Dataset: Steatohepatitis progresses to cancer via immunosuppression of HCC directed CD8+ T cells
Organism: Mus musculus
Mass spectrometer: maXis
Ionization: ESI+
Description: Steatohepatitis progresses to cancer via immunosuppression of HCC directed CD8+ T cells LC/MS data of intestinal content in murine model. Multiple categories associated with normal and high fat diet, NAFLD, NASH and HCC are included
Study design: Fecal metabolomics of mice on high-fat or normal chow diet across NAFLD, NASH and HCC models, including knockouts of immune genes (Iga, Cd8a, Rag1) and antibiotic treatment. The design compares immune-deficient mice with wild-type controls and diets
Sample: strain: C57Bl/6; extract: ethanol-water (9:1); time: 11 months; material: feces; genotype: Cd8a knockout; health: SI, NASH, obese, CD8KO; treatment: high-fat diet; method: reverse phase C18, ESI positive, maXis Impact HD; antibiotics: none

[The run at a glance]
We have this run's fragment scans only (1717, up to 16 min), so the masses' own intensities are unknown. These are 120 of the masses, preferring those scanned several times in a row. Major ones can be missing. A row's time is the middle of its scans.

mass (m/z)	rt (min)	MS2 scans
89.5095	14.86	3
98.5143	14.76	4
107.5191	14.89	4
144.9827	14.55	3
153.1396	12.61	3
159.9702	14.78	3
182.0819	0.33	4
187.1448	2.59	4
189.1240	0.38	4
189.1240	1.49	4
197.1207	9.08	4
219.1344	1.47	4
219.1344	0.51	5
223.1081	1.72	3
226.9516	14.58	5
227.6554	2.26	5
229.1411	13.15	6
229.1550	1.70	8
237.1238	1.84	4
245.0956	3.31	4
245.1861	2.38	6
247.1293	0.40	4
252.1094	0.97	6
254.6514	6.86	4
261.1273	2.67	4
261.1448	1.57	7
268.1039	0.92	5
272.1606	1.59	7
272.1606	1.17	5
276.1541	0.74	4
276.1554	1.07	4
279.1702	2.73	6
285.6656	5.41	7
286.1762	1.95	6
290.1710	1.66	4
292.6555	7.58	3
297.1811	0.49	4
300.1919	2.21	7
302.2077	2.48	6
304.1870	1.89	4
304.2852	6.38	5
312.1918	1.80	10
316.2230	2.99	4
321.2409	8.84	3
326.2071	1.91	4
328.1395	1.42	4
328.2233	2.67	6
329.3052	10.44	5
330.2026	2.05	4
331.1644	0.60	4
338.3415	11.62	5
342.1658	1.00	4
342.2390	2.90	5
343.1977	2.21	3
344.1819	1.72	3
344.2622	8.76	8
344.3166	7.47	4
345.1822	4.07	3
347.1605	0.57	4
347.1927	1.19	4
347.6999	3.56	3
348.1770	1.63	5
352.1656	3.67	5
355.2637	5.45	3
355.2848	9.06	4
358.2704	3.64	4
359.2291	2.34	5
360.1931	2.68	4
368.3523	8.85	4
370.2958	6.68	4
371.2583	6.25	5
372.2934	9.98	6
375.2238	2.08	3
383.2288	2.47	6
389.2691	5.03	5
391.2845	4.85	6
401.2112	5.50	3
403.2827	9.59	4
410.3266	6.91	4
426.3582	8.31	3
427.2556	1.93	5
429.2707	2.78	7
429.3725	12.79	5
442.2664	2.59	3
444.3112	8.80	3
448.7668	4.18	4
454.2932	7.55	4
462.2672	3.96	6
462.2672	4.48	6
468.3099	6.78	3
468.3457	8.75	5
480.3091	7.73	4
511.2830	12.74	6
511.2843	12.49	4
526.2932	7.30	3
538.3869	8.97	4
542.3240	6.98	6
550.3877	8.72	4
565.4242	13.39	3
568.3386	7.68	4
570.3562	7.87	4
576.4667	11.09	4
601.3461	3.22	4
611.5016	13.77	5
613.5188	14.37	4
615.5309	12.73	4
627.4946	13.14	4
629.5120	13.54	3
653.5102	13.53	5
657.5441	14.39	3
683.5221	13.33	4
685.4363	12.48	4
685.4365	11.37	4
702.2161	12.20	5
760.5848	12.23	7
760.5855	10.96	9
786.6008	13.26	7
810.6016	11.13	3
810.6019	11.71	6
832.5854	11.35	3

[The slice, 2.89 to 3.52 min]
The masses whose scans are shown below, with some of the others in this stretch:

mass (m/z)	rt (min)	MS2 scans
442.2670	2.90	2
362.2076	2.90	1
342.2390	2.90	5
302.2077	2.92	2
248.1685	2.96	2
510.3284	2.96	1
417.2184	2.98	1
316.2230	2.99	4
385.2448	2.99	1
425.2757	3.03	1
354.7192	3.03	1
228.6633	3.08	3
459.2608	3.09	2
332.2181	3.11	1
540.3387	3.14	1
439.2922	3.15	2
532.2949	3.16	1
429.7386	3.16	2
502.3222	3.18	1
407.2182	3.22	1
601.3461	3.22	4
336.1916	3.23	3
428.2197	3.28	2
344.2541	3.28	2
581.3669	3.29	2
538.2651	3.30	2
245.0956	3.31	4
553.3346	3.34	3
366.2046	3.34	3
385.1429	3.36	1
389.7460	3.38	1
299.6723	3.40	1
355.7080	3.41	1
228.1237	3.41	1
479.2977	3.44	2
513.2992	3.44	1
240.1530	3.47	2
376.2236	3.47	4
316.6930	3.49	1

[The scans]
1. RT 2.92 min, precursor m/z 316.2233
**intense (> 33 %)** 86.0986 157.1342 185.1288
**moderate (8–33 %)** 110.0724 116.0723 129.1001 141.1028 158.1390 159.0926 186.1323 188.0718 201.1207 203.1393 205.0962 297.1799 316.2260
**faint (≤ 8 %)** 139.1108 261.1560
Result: Ion C15H30N3O4+, likely [M+H]+ of C15H29N3O4; structure open. A better scan would help confirm this. (p = 0.91).
Assigned peaks:
- 316.2260: C15H30N3O4+ precursor
- 203.1393: C9H19N2O3+ (C6H11NO lost)
- 185.1288: C9H17N2O2+ (C6H13NO2 lost)
- 159.0926: C10H11N2+
- 157.1342: C8H17N2O+ (C7H13NO3 lost)
- 141.1028: C7H13N2O+ (C8H17NO3 lost)
- 110.0724: C5H8N3+

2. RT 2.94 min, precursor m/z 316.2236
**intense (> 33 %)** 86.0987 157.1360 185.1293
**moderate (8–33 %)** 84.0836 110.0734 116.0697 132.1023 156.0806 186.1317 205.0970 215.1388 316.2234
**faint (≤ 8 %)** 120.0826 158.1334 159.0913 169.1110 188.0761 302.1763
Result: Ion formula C15H30N3O4+; adduct and structure open. A better scan would help confirm this. Some main peaks are unassigned, so the spectrum may be mixed.

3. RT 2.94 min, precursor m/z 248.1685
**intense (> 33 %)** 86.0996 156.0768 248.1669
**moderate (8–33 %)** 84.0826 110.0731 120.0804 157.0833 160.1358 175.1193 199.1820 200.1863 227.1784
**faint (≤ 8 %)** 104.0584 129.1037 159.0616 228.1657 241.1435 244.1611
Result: Unassigned.

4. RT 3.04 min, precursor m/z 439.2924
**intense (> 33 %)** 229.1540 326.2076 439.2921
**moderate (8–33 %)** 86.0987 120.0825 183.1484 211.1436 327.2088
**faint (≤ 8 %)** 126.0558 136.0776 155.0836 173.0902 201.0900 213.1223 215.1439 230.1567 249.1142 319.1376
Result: Ion formula C22H39N4O5+; adduct and structure open. A better scan would help confirm this.

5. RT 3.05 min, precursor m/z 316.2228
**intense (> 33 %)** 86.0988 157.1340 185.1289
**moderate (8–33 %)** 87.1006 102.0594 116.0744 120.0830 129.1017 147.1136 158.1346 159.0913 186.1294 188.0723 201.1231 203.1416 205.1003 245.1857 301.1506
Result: Best ion formula, uncertain: C15H30N3O4+. A better scan would help confirm this.

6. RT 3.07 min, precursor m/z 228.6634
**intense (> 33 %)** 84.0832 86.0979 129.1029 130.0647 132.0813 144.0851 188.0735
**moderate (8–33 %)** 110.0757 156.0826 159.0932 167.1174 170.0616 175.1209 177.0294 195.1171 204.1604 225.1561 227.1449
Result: Unassigned.

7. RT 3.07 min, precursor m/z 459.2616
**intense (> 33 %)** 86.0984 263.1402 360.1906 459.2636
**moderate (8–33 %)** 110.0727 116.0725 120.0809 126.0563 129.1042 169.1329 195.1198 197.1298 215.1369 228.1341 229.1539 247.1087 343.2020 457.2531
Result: By mass alone: 126.0563 C6H8NO2+, 120.0809 C8H10N+.

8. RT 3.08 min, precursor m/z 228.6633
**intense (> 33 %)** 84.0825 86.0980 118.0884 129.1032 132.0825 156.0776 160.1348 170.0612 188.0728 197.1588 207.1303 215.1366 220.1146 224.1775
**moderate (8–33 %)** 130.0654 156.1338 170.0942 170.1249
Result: No confident match or formula.

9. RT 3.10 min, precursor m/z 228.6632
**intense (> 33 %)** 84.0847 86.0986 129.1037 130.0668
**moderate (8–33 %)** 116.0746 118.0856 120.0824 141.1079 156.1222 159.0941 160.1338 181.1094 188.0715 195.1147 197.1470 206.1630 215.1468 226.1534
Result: No confident match or formula.

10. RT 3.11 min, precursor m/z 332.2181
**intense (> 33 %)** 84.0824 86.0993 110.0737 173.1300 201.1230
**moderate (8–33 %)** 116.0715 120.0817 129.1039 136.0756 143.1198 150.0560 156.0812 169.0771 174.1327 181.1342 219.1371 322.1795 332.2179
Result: Ion formula C15H30N3O5+; adduct and structure open. A better scan would help confirm this.

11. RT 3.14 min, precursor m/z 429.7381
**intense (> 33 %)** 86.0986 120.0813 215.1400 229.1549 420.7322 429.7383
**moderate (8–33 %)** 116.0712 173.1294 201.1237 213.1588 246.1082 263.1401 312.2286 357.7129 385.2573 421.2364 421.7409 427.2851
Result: By mass alone: 173.1294 C8H17N2O2+, 120.0813 C8H10N+, 116.0712 C5H10NO2+.

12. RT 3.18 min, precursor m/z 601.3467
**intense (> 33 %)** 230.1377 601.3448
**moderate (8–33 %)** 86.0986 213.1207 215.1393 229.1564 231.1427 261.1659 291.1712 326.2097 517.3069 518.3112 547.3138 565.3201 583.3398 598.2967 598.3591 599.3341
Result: Losses from the precursor: H2O to 583.3398.

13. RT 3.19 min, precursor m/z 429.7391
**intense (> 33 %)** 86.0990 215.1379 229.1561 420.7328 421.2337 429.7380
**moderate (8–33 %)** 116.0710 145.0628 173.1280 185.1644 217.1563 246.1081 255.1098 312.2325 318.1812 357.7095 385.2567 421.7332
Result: By mass alone: 116.0710 C5H10NO2+.

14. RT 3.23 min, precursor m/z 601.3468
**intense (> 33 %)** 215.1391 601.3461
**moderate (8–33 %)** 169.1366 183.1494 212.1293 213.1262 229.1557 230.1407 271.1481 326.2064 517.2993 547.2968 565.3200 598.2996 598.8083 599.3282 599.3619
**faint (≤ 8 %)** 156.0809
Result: By mass alone: 156.0809 C11H10N+.

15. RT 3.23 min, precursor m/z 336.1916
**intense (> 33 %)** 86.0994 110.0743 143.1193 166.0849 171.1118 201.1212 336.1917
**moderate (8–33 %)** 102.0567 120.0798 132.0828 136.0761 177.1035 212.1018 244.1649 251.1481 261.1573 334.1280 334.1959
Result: Best ion formula, uncertain: C17H26N3O4+. Some main peaks are unassigned, so the spectrum may be mixed.

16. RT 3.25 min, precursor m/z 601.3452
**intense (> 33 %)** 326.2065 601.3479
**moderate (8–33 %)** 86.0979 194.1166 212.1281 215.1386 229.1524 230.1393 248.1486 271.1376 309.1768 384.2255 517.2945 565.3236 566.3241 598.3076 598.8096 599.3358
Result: Not annotated.

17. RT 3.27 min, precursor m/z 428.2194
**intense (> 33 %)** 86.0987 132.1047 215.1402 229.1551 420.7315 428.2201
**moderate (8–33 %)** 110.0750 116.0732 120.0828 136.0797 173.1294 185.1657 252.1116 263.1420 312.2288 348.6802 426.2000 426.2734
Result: By mass alone: 173.1294 C8H17N2O2+.

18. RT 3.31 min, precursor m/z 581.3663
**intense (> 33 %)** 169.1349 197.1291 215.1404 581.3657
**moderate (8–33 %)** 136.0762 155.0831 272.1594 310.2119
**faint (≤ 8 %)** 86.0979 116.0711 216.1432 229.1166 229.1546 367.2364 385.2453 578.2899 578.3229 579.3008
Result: Ion C28H49N6O7+, likely [M+H]+ of C28H48N6O7; structure open. (p = 0.94).
Structure candidates for C28H48N6O7 [M+H]+, most likely first:
- CC(C)CC(NC(=O)C(NC(=O)C1CCCN1)C(C)C)C(=O)NCC(=O)N1CCCC1C(=O)NC(C(=O)O)C(C)C, p=0.19
- other, p=0.81
Assigned peaks:
- 581.3657: C28H49N6O7+ precursor
- 385.2453: C18H33N4O5+ (C10H16N2O2 lost)
- 367.2364: C18H31N4O4+
- 272.1594: C10H20N6O3+•
- 215.1404: C10H19N2O3+
- 197.1291: C10H17N2O2+
- 169.1349: C9H17N2O+
- 155.0831: C7H11N2O2+
- 136.0762: C8H10NO+
- 116.0711: C5H10NO2+

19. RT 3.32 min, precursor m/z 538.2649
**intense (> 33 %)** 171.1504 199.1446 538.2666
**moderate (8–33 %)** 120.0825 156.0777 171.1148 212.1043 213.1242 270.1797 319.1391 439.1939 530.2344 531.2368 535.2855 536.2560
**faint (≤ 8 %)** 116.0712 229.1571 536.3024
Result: By mass alone: 171.1504 C9H19N2O+, 156.0777 C6H10N3O2+, 116.0712 C5H10NO2+.

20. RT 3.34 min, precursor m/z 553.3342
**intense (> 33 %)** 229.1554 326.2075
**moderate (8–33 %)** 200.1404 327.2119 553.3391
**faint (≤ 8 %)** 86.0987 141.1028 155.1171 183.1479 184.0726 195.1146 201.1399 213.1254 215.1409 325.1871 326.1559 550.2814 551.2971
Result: Ion C26H45N6O7+, likely [M+H]+ of C26H44N6O7; structure open. (p = 0.96). Likely class: Polypeptides.
Assigned peaks:
- 553.3391: C26H45N6O7+ precursor
- 325.1871: C15H25N4O4+
- 229.1554: C11H21N2O3+
- 215.1409: C10H19N2O3+
- 213.1254: C10H17N2O3+
- 200.1404: C9H18N3O2+

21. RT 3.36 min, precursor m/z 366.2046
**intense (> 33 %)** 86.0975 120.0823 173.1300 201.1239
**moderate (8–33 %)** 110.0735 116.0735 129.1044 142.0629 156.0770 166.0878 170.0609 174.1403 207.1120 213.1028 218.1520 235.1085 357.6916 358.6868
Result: Best ion formula, uncertain: C18H28N3O5+. A better scan would help confirm this. (p = 0.76).
Structure candidates for C18H27N3O5 [M+H]+, most likely first:
- Ser-Leu-Phe, CC(C)CC(NC(=O)C(N)CO)C(=O)NC(Cc1ccccc1)C(=O)O, p=0.16
- Ser-Ile-Phe, CCC(C)C(NC(=O)C(N)CO)C(=O)NC(Cc1ccccc1)C(=O)O, p=0.13
- Leu-Ser-Phe, CC(C)CC(N)C(=O)NC(CO)C(=O)NC(Cc1ccccc1)C(=O)O, p=0.05
- other, p=0.66
Assigned peaks:
- 235.1085: C12H15N2O3+ (C6H13NO2 lost)
- 201.1239: C9H17N2O3+ (C9H11NO2 lost)
- 174.1403: C13H18+•
- 173.1300: C8H17N2O2+ (C10H11NO3 lost)
- 170.0609: C11H8NO+
- 166.0878: C9H12NO2+
- 156.0770: C6H10N3O2+
- 120.0823: C8H10N+
- 86.0975: C5H12N+

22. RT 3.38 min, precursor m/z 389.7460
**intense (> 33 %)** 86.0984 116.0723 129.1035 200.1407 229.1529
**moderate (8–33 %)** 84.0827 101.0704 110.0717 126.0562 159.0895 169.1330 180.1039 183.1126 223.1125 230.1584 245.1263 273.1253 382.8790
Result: By mass alone: 129.1035 C6H13N2O+, 126.0562 C6H8NO2+, 110.0717 C5H8N3+.

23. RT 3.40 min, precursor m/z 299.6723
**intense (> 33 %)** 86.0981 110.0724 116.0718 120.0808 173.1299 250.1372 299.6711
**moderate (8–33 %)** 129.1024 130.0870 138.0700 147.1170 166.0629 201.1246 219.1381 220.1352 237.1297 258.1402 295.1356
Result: No annotation.

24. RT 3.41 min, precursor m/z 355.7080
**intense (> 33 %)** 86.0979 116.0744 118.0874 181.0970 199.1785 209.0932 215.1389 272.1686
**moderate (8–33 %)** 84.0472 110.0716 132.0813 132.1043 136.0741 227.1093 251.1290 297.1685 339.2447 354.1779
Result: By mass alone: 132.0813 C9H10N+, 118.0874 C5H12NO2+, 110.0716 C5H8N3+.

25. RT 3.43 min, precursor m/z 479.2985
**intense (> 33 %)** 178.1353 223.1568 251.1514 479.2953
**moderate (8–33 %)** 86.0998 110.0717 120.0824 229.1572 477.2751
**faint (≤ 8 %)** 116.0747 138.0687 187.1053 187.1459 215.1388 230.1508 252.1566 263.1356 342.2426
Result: By mass alone: 110.0717 C5H8N3+.

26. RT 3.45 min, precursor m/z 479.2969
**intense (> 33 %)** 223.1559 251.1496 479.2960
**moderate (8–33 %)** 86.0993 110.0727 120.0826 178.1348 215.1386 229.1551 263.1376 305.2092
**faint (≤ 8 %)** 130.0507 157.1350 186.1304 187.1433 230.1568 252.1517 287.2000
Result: By mass alone: 157.1350 C8H17N2O+, 130.0507 C5H8NO3+.

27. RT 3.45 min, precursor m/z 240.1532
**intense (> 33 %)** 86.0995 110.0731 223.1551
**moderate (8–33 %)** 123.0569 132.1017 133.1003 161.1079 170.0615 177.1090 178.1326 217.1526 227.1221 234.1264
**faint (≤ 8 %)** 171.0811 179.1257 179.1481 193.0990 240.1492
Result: No annotation.

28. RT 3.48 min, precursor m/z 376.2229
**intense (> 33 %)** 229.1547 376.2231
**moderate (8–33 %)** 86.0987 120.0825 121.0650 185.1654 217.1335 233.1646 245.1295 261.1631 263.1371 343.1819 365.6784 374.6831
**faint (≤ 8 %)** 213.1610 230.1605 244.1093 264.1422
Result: Ion C20H30N3O4+, likely [M+H]+ of C20H29N3O4; structure open.

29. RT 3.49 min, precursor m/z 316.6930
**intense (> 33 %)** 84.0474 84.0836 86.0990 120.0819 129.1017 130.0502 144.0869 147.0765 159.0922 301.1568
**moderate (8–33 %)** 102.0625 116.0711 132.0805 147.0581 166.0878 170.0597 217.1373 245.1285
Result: By mass alone: 116.0711 C5H10NO2+.

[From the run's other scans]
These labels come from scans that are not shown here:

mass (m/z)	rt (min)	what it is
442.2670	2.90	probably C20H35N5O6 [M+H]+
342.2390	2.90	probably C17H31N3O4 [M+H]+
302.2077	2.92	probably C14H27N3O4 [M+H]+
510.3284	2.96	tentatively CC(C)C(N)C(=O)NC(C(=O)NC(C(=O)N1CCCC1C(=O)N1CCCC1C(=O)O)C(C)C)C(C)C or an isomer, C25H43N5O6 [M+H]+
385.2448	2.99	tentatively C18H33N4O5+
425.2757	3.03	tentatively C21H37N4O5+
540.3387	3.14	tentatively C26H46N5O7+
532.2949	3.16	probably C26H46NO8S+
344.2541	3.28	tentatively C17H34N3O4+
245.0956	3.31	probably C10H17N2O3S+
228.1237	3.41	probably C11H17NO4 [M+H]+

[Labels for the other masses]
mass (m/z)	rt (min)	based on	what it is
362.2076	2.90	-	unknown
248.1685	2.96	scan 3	unknown
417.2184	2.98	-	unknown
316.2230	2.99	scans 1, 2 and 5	probably C15H29N3O4 [M+H]+
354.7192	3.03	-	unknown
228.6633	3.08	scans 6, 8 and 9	unknown
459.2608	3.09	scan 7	unknown
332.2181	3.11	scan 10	probably C15H30N3O5+
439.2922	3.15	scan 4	probably C22H39N4O5+
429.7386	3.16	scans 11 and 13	unknown
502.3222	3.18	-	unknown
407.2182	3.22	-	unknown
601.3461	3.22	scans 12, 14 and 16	unknown
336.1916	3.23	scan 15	tentatively C17H26N3O4+ (the spectrum may be mixed)
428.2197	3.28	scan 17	unknown
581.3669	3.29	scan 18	probably C28H48N6O7 [M+H]+
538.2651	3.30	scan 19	unknown
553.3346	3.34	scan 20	probably C26H44N6O7 [M+H]+
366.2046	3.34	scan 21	tentatively C18H28N3O5+
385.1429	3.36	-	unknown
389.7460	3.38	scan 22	unknown
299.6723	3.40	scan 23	unknown
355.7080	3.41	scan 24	unknown
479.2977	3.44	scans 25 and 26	unknown
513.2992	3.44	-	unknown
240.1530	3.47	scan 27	unknown
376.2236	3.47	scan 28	probably C20H29N3O4 [M+H]+
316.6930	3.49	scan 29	unknown